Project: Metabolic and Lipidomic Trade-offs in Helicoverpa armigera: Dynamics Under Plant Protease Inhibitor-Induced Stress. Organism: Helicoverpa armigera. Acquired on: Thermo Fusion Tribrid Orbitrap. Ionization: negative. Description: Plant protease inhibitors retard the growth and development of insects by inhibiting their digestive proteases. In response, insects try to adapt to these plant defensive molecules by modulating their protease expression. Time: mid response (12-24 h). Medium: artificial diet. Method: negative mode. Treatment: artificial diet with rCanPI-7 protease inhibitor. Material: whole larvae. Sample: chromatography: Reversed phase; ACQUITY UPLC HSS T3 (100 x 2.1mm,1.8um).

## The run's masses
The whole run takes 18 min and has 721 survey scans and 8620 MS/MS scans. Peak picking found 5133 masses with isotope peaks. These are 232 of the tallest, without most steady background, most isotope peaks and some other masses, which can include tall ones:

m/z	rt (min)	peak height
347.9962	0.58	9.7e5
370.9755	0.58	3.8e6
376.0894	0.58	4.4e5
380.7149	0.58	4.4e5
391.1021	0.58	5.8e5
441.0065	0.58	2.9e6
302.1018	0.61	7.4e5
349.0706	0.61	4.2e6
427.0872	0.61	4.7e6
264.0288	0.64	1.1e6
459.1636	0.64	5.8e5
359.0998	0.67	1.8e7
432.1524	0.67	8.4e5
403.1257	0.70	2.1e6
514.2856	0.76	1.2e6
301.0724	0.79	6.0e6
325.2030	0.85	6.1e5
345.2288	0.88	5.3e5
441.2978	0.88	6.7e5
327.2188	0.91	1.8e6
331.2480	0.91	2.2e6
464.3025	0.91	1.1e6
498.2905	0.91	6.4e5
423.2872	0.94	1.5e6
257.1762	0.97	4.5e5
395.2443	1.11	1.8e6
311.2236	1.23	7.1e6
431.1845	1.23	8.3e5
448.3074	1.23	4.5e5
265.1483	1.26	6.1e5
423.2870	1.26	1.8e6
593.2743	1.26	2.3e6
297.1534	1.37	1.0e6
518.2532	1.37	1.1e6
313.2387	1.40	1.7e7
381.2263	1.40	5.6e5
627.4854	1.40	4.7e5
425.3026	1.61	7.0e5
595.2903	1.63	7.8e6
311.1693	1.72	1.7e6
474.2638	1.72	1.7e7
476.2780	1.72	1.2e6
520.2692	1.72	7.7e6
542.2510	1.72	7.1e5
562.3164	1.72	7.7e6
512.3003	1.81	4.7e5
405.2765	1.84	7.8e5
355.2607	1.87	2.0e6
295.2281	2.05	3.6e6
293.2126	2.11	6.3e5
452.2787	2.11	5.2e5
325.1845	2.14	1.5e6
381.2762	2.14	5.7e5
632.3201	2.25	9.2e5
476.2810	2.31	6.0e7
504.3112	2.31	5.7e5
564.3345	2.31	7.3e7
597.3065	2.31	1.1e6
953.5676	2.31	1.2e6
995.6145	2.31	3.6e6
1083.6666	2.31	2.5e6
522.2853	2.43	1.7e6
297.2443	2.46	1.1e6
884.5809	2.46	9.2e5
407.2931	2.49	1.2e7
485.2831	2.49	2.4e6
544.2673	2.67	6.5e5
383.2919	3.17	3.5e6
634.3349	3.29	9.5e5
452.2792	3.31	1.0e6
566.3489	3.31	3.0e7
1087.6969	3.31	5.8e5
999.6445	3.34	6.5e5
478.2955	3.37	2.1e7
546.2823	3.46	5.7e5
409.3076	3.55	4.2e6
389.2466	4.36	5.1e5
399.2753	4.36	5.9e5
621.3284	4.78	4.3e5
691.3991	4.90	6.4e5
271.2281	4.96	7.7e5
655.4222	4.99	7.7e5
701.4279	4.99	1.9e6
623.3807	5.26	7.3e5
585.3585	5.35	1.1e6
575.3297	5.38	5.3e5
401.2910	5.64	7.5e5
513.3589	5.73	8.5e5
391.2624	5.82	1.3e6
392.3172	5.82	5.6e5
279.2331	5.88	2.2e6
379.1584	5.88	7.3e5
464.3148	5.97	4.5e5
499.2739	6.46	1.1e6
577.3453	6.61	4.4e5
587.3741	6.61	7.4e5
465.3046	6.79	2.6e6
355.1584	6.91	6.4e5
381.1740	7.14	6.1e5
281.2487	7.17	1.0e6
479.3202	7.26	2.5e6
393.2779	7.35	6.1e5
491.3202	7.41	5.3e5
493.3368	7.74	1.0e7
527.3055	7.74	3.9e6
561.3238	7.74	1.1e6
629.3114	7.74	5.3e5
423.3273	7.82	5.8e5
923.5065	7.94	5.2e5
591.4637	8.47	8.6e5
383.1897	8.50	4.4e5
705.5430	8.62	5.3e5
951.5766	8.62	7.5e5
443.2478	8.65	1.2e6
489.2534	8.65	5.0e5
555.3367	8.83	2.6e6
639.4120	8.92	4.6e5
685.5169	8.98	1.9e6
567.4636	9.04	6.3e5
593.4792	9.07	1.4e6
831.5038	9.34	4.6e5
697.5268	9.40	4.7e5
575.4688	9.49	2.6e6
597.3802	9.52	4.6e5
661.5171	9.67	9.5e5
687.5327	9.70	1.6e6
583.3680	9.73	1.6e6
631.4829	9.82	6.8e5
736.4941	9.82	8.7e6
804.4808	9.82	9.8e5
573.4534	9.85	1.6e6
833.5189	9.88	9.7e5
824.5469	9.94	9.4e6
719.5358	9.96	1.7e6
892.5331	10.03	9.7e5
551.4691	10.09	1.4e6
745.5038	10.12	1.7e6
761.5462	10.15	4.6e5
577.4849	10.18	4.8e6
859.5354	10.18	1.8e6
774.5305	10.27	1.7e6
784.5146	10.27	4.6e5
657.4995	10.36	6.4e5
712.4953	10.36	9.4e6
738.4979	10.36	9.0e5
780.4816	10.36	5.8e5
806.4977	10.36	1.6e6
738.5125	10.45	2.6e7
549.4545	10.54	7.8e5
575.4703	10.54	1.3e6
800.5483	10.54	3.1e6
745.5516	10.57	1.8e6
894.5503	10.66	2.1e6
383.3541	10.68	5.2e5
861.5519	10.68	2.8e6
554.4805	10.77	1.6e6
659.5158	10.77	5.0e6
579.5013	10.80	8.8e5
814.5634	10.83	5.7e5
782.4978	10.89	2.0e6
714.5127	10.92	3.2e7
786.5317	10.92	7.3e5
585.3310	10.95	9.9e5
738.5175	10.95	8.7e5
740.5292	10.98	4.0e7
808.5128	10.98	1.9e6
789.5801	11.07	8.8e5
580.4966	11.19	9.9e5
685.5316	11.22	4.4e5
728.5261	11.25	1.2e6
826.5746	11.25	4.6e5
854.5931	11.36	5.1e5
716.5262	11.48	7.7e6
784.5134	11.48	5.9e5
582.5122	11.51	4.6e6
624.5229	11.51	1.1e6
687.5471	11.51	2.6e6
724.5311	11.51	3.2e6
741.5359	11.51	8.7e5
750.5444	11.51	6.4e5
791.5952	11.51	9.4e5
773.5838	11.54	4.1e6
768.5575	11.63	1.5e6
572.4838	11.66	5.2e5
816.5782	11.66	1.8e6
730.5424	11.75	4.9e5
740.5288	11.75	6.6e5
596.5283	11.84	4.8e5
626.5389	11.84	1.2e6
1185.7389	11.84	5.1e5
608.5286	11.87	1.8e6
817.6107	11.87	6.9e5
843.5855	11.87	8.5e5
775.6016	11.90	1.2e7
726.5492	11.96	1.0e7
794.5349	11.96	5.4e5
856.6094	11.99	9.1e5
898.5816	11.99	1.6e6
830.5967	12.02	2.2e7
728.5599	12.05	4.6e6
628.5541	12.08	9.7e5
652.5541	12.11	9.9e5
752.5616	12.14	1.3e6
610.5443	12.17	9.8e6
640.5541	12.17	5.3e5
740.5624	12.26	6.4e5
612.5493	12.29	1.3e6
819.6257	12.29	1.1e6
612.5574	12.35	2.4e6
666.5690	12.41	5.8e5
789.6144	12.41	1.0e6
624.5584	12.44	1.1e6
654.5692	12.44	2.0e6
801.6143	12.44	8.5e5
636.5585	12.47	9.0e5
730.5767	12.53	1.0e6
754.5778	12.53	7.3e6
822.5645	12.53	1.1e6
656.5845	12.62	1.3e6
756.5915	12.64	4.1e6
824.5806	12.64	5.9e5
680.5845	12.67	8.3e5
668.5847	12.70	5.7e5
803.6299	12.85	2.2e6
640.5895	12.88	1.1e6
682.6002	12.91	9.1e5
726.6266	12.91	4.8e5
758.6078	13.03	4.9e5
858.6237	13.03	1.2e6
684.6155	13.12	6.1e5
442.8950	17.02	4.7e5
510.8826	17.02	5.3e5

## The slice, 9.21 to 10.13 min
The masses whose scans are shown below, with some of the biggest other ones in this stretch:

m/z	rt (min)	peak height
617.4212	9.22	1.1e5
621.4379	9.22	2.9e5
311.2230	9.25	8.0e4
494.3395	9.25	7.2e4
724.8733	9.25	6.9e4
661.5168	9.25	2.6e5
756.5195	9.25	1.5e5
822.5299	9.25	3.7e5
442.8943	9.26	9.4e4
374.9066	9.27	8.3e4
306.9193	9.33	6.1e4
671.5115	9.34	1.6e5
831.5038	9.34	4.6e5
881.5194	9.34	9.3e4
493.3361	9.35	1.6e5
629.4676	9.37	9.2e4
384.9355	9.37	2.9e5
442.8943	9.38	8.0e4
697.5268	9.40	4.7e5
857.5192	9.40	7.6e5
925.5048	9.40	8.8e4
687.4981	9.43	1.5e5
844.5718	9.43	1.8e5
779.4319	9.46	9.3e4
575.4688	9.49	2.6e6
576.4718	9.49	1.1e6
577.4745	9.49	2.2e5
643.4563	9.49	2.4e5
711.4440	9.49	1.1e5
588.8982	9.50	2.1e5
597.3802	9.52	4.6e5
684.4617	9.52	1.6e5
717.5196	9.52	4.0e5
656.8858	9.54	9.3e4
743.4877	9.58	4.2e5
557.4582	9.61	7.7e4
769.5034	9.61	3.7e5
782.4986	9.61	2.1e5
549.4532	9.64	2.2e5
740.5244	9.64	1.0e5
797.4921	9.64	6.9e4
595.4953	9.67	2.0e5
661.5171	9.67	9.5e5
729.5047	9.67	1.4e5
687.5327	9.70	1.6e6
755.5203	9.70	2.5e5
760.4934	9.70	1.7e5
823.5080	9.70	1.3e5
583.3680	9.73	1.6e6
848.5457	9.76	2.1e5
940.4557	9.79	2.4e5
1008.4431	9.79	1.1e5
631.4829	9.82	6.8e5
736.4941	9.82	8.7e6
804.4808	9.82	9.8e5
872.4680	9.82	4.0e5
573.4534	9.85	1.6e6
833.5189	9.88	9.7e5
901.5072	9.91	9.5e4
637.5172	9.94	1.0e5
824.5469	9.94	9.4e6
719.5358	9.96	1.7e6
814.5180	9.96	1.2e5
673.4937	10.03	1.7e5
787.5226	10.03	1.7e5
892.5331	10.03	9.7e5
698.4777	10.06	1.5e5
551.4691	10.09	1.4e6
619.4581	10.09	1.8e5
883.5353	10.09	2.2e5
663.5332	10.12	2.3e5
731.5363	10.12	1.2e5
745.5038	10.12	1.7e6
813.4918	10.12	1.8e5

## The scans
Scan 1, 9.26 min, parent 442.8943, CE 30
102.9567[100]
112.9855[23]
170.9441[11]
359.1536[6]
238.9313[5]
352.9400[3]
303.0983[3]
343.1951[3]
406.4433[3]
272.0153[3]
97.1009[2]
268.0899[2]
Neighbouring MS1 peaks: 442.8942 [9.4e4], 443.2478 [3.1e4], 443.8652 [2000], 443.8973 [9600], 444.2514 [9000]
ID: Likely inorganic or metal-containing ion.

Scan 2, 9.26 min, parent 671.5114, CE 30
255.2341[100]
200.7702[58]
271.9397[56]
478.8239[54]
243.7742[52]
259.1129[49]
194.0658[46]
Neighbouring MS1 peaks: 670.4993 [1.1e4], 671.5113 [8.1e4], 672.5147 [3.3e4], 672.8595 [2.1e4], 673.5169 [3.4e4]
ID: Tentative composition C38H71O9-. This scan alone may not settle the call. Some main peaks are unassigned, so the spectrum may be mixed.

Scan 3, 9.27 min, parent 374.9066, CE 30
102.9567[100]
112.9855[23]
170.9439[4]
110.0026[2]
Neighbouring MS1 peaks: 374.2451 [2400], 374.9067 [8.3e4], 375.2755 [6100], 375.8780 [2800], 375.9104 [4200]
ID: Reads as salt cluster ion (C5H5O10ClNa5-).

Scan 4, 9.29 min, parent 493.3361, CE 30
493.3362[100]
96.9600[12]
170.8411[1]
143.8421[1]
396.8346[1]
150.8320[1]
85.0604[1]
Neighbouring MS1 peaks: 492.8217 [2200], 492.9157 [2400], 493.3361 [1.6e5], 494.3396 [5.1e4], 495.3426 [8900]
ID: Tentatively beta-Sitosteryl sulfate, CCC(CCC(C)C1CCC2C3CC=C4CC(OS(=O)(=O)O)CCC4(C)C3CCC12C)C(C)C or a related isomer (C29H50O4S, [M-H]-). Class: Steroids and steroid derivatives.
Peaks: m/z 96.9600 HO4S- | m/z 493.3362 C29H49O4S- precursor
Candidates for C29H50O4S [M-H]-, with the chance of each: beta-Sitosteryl sulfate, CCC(CCC(C)C1CCC2C3CC=C4CC(OS(=O)(=O)O)CCC4(C)C3CCC12C)C(C)C, p=30% | CCC(CCC(C)C1CCC2C3=CCC4CC(OS(=O)(=O)O)CCC4(C)C3CCC21C)C(C)C, p=15% | CC(C)CCCC(C)C1CCC2(C)C3CC=C4CC(OS(=O)(=O)O)CCC4(C)C3(C)CCC12C, p=10% | CCC(CCC(C)C1CCC2C3C=CC4CC(OS(=O)(=O)O)CCC4(C)C3CCC12C)C(C)C, p=6% | none of these, p=39%

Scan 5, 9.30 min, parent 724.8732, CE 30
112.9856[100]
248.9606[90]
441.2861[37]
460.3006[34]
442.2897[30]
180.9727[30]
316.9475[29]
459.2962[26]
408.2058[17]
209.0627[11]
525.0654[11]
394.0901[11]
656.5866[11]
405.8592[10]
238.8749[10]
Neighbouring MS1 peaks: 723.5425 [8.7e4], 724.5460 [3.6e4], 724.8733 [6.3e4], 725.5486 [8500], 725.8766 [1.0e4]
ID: Reads as salt cluster ion (C11H7O18F6Na8-).

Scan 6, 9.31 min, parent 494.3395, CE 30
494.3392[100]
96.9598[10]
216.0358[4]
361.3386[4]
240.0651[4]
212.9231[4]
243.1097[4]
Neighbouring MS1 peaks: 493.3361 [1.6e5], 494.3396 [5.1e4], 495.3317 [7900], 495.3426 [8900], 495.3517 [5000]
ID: Tentative composition C29H49O4S-. What was isolated is the M+1 isotope of that ion.

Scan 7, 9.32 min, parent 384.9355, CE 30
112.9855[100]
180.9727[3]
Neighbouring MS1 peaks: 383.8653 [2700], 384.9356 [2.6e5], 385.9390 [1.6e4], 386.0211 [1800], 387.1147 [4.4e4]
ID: Reads as salt cluster ion (C6O6F9Na2-).

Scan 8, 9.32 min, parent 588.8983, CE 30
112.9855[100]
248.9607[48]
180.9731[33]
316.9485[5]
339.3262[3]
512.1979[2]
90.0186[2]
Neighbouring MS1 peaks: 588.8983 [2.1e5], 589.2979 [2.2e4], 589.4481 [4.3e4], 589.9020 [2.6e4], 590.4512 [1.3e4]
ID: Likely inorganic or metal-containing ion.

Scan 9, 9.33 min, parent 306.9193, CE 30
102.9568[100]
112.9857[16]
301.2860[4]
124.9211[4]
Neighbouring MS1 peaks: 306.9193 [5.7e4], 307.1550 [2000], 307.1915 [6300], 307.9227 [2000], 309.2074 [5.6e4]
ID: Reads as salt cluster ion (C4O4ClF6Na2-).

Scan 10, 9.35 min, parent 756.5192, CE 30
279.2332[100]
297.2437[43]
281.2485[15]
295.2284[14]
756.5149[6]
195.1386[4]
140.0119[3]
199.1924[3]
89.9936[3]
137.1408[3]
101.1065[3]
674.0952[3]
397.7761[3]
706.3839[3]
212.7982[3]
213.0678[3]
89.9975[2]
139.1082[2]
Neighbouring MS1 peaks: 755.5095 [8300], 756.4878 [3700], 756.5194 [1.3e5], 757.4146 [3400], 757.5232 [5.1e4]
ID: C41H75NO9P-; most likely C41H76NO9P as [M-H]-. No structure assigned. Class: Glycerophospholipids.
Peaks: m/z 279.2332 C18H31O2- | m/z 281.2485 C18H33O2- | m/z 295.2284 C18H31O3- | m/z 297.2437 C18H33O3- | m/z 756.5149 C41H75NO9P- precursor

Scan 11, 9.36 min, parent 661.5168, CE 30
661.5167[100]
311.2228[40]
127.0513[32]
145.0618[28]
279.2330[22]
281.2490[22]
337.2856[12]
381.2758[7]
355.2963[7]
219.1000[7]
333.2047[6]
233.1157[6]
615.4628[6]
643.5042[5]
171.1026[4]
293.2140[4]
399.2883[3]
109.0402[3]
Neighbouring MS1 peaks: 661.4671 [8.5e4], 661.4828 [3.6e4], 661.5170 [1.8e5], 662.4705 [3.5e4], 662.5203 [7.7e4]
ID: Tentative composition C39H69N2O6-.
Peaks: m/z 109.0402 C5H5N2O- | m/z 127.0513 C5H7N2O2- | m/z 145.0618 C5H9N2O3- | m/z 171.1026 C9H15O3- | m/z 279.2330 C18H31O2- | m/z 281.2490 C18H33O2- | m/z 311.2228 C18H31O4- | m/z 333.2047 C15H29N2O6- | m/z 337.2856 C20H37N2O2- | m/z 355.2963 C20H39N2O3- | m/z 381.2758 C21H37N2O4- | m/z 399.2883 C21H39N2O5- | m/z 615.4628 C38H63O6- (CH6N2 lost) | m/z 643.5042 C39H67N2O5- (H2O lost) | m/z 661.5167 C39H69N2O6- precursor
Candidates for C39H70N2O6 [M-H]-, with the chance of each: CCCCCC=CCC=CCCCCCCCC(=O)OC(CCCCCCCC)CCCCCCC(=O)NC(CCC(N)=O)C(=O)O (in silico), p=9% | CCCCCC=CCC=CCCCCCCCC(=O)OC(CCCCCCC)CCCCCCCC(=O)NC(CCC(N)=O)C(=O)O (in silico), p=3% | none of these, p=88%

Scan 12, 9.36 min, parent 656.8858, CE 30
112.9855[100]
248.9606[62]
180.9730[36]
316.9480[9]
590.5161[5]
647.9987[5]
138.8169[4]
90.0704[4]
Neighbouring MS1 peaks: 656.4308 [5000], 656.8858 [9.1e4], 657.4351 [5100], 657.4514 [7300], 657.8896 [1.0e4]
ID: Likely inorganic or metal-containing ion.

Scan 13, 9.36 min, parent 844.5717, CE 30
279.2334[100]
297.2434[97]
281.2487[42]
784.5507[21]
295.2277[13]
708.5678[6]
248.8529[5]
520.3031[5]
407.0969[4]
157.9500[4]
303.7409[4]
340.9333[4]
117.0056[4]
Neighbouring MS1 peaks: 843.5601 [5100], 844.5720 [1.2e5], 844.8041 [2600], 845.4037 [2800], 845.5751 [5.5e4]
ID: Likely the lipid PC 36:3;O (C44H82NO9P, [M+HCOO]-).
Peaks: m/z 279.2334 C18H31O2- | m/z 281.2487 C18H33O2- | m/z 295.2277 C18H31O3- | m/z 297.2434 C18H33O3- | m/z 520.3031 C25H47NO8P- | m/z 784.5507 C43H79NO9P- (C2H4O2 lost)

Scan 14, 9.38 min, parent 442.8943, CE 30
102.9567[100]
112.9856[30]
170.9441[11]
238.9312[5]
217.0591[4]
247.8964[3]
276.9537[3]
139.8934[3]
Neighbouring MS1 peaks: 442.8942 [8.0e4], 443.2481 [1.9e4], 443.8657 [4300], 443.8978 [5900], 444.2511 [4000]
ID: Likely inorganic or metal-containing ion.

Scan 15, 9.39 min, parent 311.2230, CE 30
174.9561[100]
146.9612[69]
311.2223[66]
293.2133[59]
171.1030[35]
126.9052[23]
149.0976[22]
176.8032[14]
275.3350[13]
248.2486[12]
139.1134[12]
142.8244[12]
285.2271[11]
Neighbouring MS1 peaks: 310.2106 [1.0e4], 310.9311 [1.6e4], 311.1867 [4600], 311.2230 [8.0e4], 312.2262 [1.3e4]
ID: Tentative composition C18H31O4-.

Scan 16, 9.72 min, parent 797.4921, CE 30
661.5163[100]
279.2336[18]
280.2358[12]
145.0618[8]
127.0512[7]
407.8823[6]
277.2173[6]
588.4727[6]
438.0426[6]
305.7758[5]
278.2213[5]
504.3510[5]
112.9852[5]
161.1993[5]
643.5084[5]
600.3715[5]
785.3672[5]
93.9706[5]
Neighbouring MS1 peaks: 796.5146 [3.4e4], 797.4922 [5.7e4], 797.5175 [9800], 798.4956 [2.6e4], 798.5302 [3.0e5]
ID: No confident formula. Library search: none.

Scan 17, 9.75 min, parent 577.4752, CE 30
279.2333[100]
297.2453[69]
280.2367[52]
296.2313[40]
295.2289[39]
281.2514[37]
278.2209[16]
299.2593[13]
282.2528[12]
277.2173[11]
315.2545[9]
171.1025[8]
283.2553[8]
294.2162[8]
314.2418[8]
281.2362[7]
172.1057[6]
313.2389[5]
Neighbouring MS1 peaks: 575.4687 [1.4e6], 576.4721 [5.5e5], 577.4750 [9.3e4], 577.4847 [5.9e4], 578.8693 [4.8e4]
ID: Tentative composition C36H63O5-. What was isolated is the M+2 isotope of that ion.

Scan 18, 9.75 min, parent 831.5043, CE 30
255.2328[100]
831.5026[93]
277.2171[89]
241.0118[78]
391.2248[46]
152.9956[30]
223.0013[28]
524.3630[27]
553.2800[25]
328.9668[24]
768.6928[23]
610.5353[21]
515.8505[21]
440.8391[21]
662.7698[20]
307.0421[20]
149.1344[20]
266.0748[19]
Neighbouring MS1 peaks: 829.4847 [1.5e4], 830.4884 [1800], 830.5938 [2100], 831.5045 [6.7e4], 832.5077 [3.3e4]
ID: [M-H]- of PI 16:0_18:3, C43H77O13P (rule-based lipid annotation).
Peaks: m/z 149.1344 C11H17- | m/z 152.9956 C3H6O5P- | m/z 223.0013 C6H8O7P- | m/z 241.0118 C6H10O8P- | m/z 255.2328 C16H31O2- | m/z 277.2171 C18H29O2- | m/z 391.2248 C19H36O6P- | m/z 524.3630 C30H53O5P-• | m/z 553.2800 C25H46O11P- | m/z 610.5353 C41H70O3-• | m/z 831.5026 C43H76O13P- precursor

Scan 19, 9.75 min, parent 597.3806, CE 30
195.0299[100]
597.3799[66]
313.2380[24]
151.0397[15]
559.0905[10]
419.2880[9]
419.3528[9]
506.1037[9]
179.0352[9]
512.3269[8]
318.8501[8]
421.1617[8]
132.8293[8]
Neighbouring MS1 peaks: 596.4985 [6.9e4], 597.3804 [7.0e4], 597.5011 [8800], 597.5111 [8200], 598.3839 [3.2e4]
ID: Tentative composition C36H53O7-. This ion alone may not settle the call.
Peaks: m/z 151.0397 C8H7O3- | m/z 179.0352 C9H7O4- | m/z 195.0299 C9H7O5- | m/z 313.2380 C18H33O4- | m/z 419.3528 C27H47O3- | m/z 597.3799 C36H53O7- precursor

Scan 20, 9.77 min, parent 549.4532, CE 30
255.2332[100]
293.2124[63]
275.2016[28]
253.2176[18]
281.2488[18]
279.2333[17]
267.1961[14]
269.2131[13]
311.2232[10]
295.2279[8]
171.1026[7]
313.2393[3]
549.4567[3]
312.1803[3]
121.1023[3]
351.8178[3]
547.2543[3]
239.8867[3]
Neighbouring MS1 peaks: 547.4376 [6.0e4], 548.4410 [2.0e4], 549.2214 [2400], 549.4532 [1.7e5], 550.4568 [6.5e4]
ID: Ion formula C34H61O5-; adduct and structure open. Class: Fatty Acyls.
Peaks: m/z 171.1026 C9H15O3- | m/z 253.2176 C16H29O2- | m/z 255.2332 C16H31O2- | m/z 267.1961 C16H27O3- | m/z 269.2131 C16H29O3- | m/z 275.2016 C18H27O2- | m/z 279.2333 C18H31O2- | m/z 281.2488 C18H33O2- | m/z 293.2124 C18H29O3- | m/z 295.2279 C18H31O3- | m/z 311.2232 C18H31O4- | m/z 549.4567 C34H61O5- precursor

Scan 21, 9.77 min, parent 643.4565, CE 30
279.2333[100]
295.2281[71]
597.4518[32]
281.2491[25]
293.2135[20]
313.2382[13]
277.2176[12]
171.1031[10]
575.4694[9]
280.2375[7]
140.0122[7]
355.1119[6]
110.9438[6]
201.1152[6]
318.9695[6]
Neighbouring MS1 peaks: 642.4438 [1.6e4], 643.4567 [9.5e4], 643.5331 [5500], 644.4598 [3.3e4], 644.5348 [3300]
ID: Ion formula C37H64NaO7-; adduct and structure open. Class: Fatty Acyls. This ion alone may not settle the call.
Peaks: m/z 171.1031 C9H15O3- | m/z 277.2176 C18H29O2- | m/z 279.2333 C18H31O2- | m/z 281.2491 C18H33O2- | m/z 293.2135 C18H29O3- | m/z 295.2281 C18H31O3- | m/z 313.2382 C18H33O4- | m/z 575.4694 C36H63O5- (CHNaO2 lost) | m/z 597.4518 C36H62NaO5- (CH2O2 lost)

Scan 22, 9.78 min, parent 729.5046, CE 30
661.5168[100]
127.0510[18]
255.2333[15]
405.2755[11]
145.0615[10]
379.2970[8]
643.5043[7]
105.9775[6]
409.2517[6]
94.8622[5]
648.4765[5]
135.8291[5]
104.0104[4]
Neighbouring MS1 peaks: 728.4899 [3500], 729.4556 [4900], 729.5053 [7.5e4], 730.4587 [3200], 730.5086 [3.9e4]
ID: Tentative composition C40H70N2NaO8-. This ion alone may not settle the call.
Peaks: m/z 105.9775 CNO5- | m/z 127.0510 C5H7N2O2- | m/z 145.0615 C5H9N2O3- | m/z 255.2333 C16H31O2- | m/z 643.5043 C37H68N2NaO5- (C3H2O3 lost)

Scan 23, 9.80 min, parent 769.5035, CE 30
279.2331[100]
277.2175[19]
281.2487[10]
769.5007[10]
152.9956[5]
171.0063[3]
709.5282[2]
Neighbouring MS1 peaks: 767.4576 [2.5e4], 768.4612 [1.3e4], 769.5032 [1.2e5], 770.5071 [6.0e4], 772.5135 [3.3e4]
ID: Level 3: PG 18:2_18:2 | C42H75O10P | [M-H]-. Chain lengths come from the fragments; sn-positions and double-bond positions are open.
Peaks: m/z 152.9956 C3H6O5P- | m/z 277.2175 C18H29O2- | m/z 279.2331 C18H31O2- | m/z 281.2487 C18H33O2- | m/z 769.5007 C42H74O10P- precursor

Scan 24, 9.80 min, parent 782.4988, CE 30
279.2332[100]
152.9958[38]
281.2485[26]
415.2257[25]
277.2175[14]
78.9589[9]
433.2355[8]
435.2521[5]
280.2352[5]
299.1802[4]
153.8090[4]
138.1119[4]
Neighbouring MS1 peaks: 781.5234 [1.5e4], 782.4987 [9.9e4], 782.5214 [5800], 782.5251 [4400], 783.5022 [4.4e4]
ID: Ion formula C42H73NO10P-; adduct and structure open. Class: Glycerophospholipids.
Peaks: m/z 78.9589 O3P- | m/z 152.9958 C3H6O5P- | m/z 277.2175 C18H29O2- | m/z 279.2332 C18H31O2- | m/z 281.2485 C18H33O2- | m/z 299.1802 C23H23- | m/z 415.2257 C21H36O6P- | m/z 433.2355 C21H38O7P- | m/z 435.2521 C21H40O7P-

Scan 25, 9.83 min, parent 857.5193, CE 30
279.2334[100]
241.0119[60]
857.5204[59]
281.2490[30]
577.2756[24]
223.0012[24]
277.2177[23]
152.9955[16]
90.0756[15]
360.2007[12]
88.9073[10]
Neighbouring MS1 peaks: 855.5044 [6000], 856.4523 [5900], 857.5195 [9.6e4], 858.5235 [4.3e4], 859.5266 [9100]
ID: PI 18:2_18:2, C45H79O13P, [M-H]-; phosphatidylinositol by its class-specific fragments.
Peaks: m/z 152.9955 C3H6O5P- | m/z 223.0012 C6H8O7P- | m/z 241.0119 C6H10O8P- | m/z 277.2177 C18H29O2- | m/z 279.2334 C18H31O2- | m/z 281.2490 C18H33O2- | m/z 857.5204 C45H78O13P- precursor

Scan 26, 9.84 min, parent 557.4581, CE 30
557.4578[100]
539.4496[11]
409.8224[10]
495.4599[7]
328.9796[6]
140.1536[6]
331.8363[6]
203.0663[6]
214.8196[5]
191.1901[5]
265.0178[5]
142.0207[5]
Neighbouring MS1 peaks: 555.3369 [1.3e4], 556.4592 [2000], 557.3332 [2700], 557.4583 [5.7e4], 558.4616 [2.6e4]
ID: Tentative composition C36H61O4-.

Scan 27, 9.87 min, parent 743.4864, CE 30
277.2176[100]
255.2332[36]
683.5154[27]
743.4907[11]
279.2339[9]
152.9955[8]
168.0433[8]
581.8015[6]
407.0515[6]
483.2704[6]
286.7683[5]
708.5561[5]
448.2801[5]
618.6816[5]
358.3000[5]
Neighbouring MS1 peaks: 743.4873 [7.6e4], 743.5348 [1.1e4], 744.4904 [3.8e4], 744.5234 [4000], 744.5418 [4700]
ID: phosphatidylglycerol (or its isomer BMP); PG 16:0_18:3; C40H73O10P; [M-H]-.
Peaks: m/z 152.9955 C3H6O5P- | m/z 255.2332 C16H31O2- | m/z 277.2176 C18H29O2- | m/z 279.2339 C18H31O2- | m/z 743.4907 C40H72O10P- precursor

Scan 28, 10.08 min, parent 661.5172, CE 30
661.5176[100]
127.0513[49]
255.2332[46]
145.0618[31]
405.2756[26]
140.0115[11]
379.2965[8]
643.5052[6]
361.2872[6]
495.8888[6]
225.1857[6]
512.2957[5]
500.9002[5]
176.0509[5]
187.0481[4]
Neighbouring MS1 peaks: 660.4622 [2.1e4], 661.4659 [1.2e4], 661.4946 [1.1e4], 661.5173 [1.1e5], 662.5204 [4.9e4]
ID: Tentative composition C39H69N2O6-.
Peaks: m/z 127.0513 C5H7N2O2- | m/z 140.0115 C6H4O4-• | m/z 145.0618 C5H9N2O3- | m/z 225.1857 C14H25O2- | m/z 255.2332 C16H31O2- | m/z 361.2872 C22H37N2O2- | m/z 379.2965 C22H39N2O3- | m/z 405.2756 C23H37N2O4- | m/z 643.5052 C39H67N2O5- (H2O lost) | m/z 661.5176 C39H69N2O6- precursor

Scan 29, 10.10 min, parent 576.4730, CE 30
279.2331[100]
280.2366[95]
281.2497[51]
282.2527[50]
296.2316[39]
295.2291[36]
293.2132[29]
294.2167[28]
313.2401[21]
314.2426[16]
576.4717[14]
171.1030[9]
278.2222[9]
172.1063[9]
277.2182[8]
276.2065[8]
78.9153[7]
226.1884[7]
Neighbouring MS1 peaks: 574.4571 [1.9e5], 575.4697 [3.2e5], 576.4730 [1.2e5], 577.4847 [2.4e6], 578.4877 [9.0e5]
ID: C36H63O5-; most likely C36H64O5 as [M-H]-. No structure assigned. What was isolated is the M+1 isotope of that ion.

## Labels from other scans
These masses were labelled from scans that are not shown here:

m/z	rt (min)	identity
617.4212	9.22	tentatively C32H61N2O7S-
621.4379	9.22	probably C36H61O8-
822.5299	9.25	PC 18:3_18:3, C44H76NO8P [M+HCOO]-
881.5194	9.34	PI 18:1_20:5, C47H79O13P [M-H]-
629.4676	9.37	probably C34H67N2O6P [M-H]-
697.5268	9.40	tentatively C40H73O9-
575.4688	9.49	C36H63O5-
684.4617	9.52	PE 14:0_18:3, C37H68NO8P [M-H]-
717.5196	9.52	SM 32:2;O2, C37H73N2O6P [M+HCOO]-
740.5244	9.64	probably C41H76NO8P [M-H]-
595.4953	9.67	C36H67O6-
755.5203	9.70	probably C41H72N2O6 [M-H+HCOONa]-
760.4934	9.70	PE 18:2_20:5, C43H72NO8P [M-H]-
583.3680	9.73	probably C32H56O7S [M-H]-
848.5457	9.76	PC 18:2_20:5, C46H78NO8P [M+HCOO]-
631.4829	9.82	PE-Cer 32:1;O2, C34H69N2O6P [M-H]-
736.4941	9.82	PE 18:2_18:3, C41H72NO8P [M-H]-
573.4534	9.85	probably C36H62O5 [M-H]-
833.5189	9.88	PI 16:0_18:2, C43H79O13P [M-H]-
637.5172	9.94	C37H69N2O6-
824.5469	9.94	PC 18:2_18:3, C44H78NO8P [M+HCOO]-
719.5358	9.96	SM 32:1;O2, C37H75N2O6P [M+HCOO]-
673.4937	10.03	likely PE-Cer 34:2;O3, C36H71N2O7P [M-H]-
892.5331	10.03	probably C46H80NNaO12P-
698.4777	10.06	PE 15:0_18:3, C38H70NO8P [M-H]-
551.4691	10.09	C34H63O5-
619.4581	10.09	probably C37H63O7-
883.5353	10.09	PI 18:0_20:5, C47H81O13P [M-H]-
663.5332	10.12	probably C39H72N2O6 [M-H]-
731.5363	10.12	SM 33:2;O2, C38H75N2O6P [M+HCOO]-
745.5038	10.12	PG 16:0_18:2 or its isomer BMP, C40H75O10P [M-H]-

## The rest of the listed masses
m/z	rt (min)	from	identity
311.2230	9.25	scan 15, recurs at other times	tentatively C18H31O4- (perhaps background, or a peak's tail)
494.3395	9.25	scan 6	perhaps an isotope peak of C29H49O4S-
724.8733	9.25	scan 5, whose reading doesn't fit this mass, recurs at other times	unknown (perhaps background, or a peak's tail)
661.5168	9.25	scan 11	tentatively C39H69N2O6-
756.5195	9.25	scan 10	probably C41H76NO9P [M-H]-
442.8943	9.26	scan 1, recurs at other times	probably an inorganic or metal-containing ion (perhaps background, or a peak's tail)
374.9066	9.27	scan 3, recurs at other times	probably a salt cluster ion (perhaps background, or a peak's tail)
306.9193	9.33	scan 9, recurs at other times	probably a salt cluster ion (perhaps background, or a peak's tail)
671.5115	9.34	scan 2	tentatively C38H71O9- (the spectrum may be mixed)
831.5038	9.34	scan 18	PI 16:0_18:3, C43H77O13P [M-H]-
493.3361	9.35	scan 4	tentatively beta-Sitosteryl sulfate or an isomer, C29H50O4S [M-H]-
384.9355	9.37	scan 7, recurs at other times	probably a salt cluster ion (perhaps background, or a peak's tail)
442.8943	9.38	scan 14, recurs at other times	probably an inorganic or metal-containing ion (perhaps background, or a peak's tail)
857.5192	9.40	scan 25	PI 18:2_18:2, C45H79O13P [M-H]-
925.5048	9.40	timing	probably [M-H+HCOONa]- of the molecule that gives 857.5192 (PI 18:2_18:2)
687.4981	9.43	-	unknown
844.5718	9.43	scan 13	likely PC 36:3;O, C44H82NO9P [M+HCOO]-
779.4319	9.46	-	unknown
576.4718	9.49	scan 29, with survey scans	probably an isotope peak of 575.4688
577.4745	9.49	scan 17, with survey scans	probably an isotope peak of 575.4688
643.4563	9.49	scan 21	probably C37H64NaO7-
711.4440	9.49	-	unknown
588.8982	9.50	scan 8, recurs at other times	probably an inorganic or metal-containing ion (perhaps background, or a peak's tail)
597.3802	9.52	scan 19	tentatively C36H53O7-
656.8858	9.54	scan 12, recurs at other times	probably an inorganic or metal-containing ion (perhaps background, or a peak's tail)
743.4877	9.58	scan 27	PG 16:0_18:3 or its isomer BMP, C40H73O10P [M-H]-
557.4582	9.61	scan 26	tentatively C36H61O4-
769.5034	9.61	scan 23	PG 18:2_18:2 or its isomer BMP, C42H75O10P [M-H]-
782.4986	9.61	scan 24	C42H73NO10P-
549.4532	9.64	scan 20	C34H61O5-
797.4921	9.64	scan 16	unknown
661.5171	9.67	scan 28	tentatively C39H69N2O6-
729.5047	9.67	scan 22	tentatively C40H70N2NaO8-
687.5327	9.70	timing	probably [M-H]- of the molecule that gives 755.5203 (C41H72N2O6)
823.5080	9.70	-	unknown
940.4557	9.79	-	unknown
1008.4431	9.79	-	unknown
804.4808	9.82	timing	probably [M-H+HCOONa]- of the molecule that gives 736.4941 (PE 18:2_18:3)
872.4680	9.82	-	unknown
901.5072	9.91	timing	probably [M-H+HCOONa]- of the molecule that gives 833.5189 (PI 16:0_18:2)
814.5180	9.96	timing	probably [M+Cl]- of the molecule that gives 824.5469 (PC 18:2_18:3)
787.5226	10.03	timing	probably [M+HCOO+HCOONa]- of the molecule that gives 719.5358 (SM 32:1;O2)
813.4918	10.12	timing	probably [M-H+HCOONa]- of the molecule that gives 745.5038 (PG 16:0_18:2 or its isomer BMP)

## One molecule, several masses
- At 9.40 min, 2 masses probably come from one molecule, PI 18:2_18:2 (C45H79O13P): 857.5192 [M-H]- and 925.5048 [M-H+HCOONa]-.
- At 9.70 min, 2 masses probably come from one molecule, C41H72N2O6: 755.5203 [M-H+HCOONa]- and 687.5327 [M-H]-.
- At 9.82 min, 2 masses probably come from one molecule, PE 18:2_18:3 (C41H72NO8P): 736.4941 [M-H]- and 804.4808 [M-H+HCOONa]-.
- At 9.88 min, 2 masses probably come from one molecule, PI 16:0_18:2 (C43H79O13P): 833.5189 [M-H]- and 901.5072 [M-H+HCOONa]-.
- At 9.94 min, 2 masses probably come from one molecule, PC 18:2_18:3 (C44H78NO8P): 824.5469 [M+HCOO]- and 814.5180 [M+Cl]-.
- At 9.96 min, 2 masses probably come from one molecule, SM 32:1;O2 (C37H75N2O6P): 719.5358 [M+HCOO]- and 787.5226 [M+HCOO+HCOONa]-.
- At 10.12 min, 2 masses probably come from one molecule, PG 16:0_18:2 or its isomer BMP (C40H75O10P): 745.5038 [M-H]- and 813.4918 [M-H+HCOONa]-.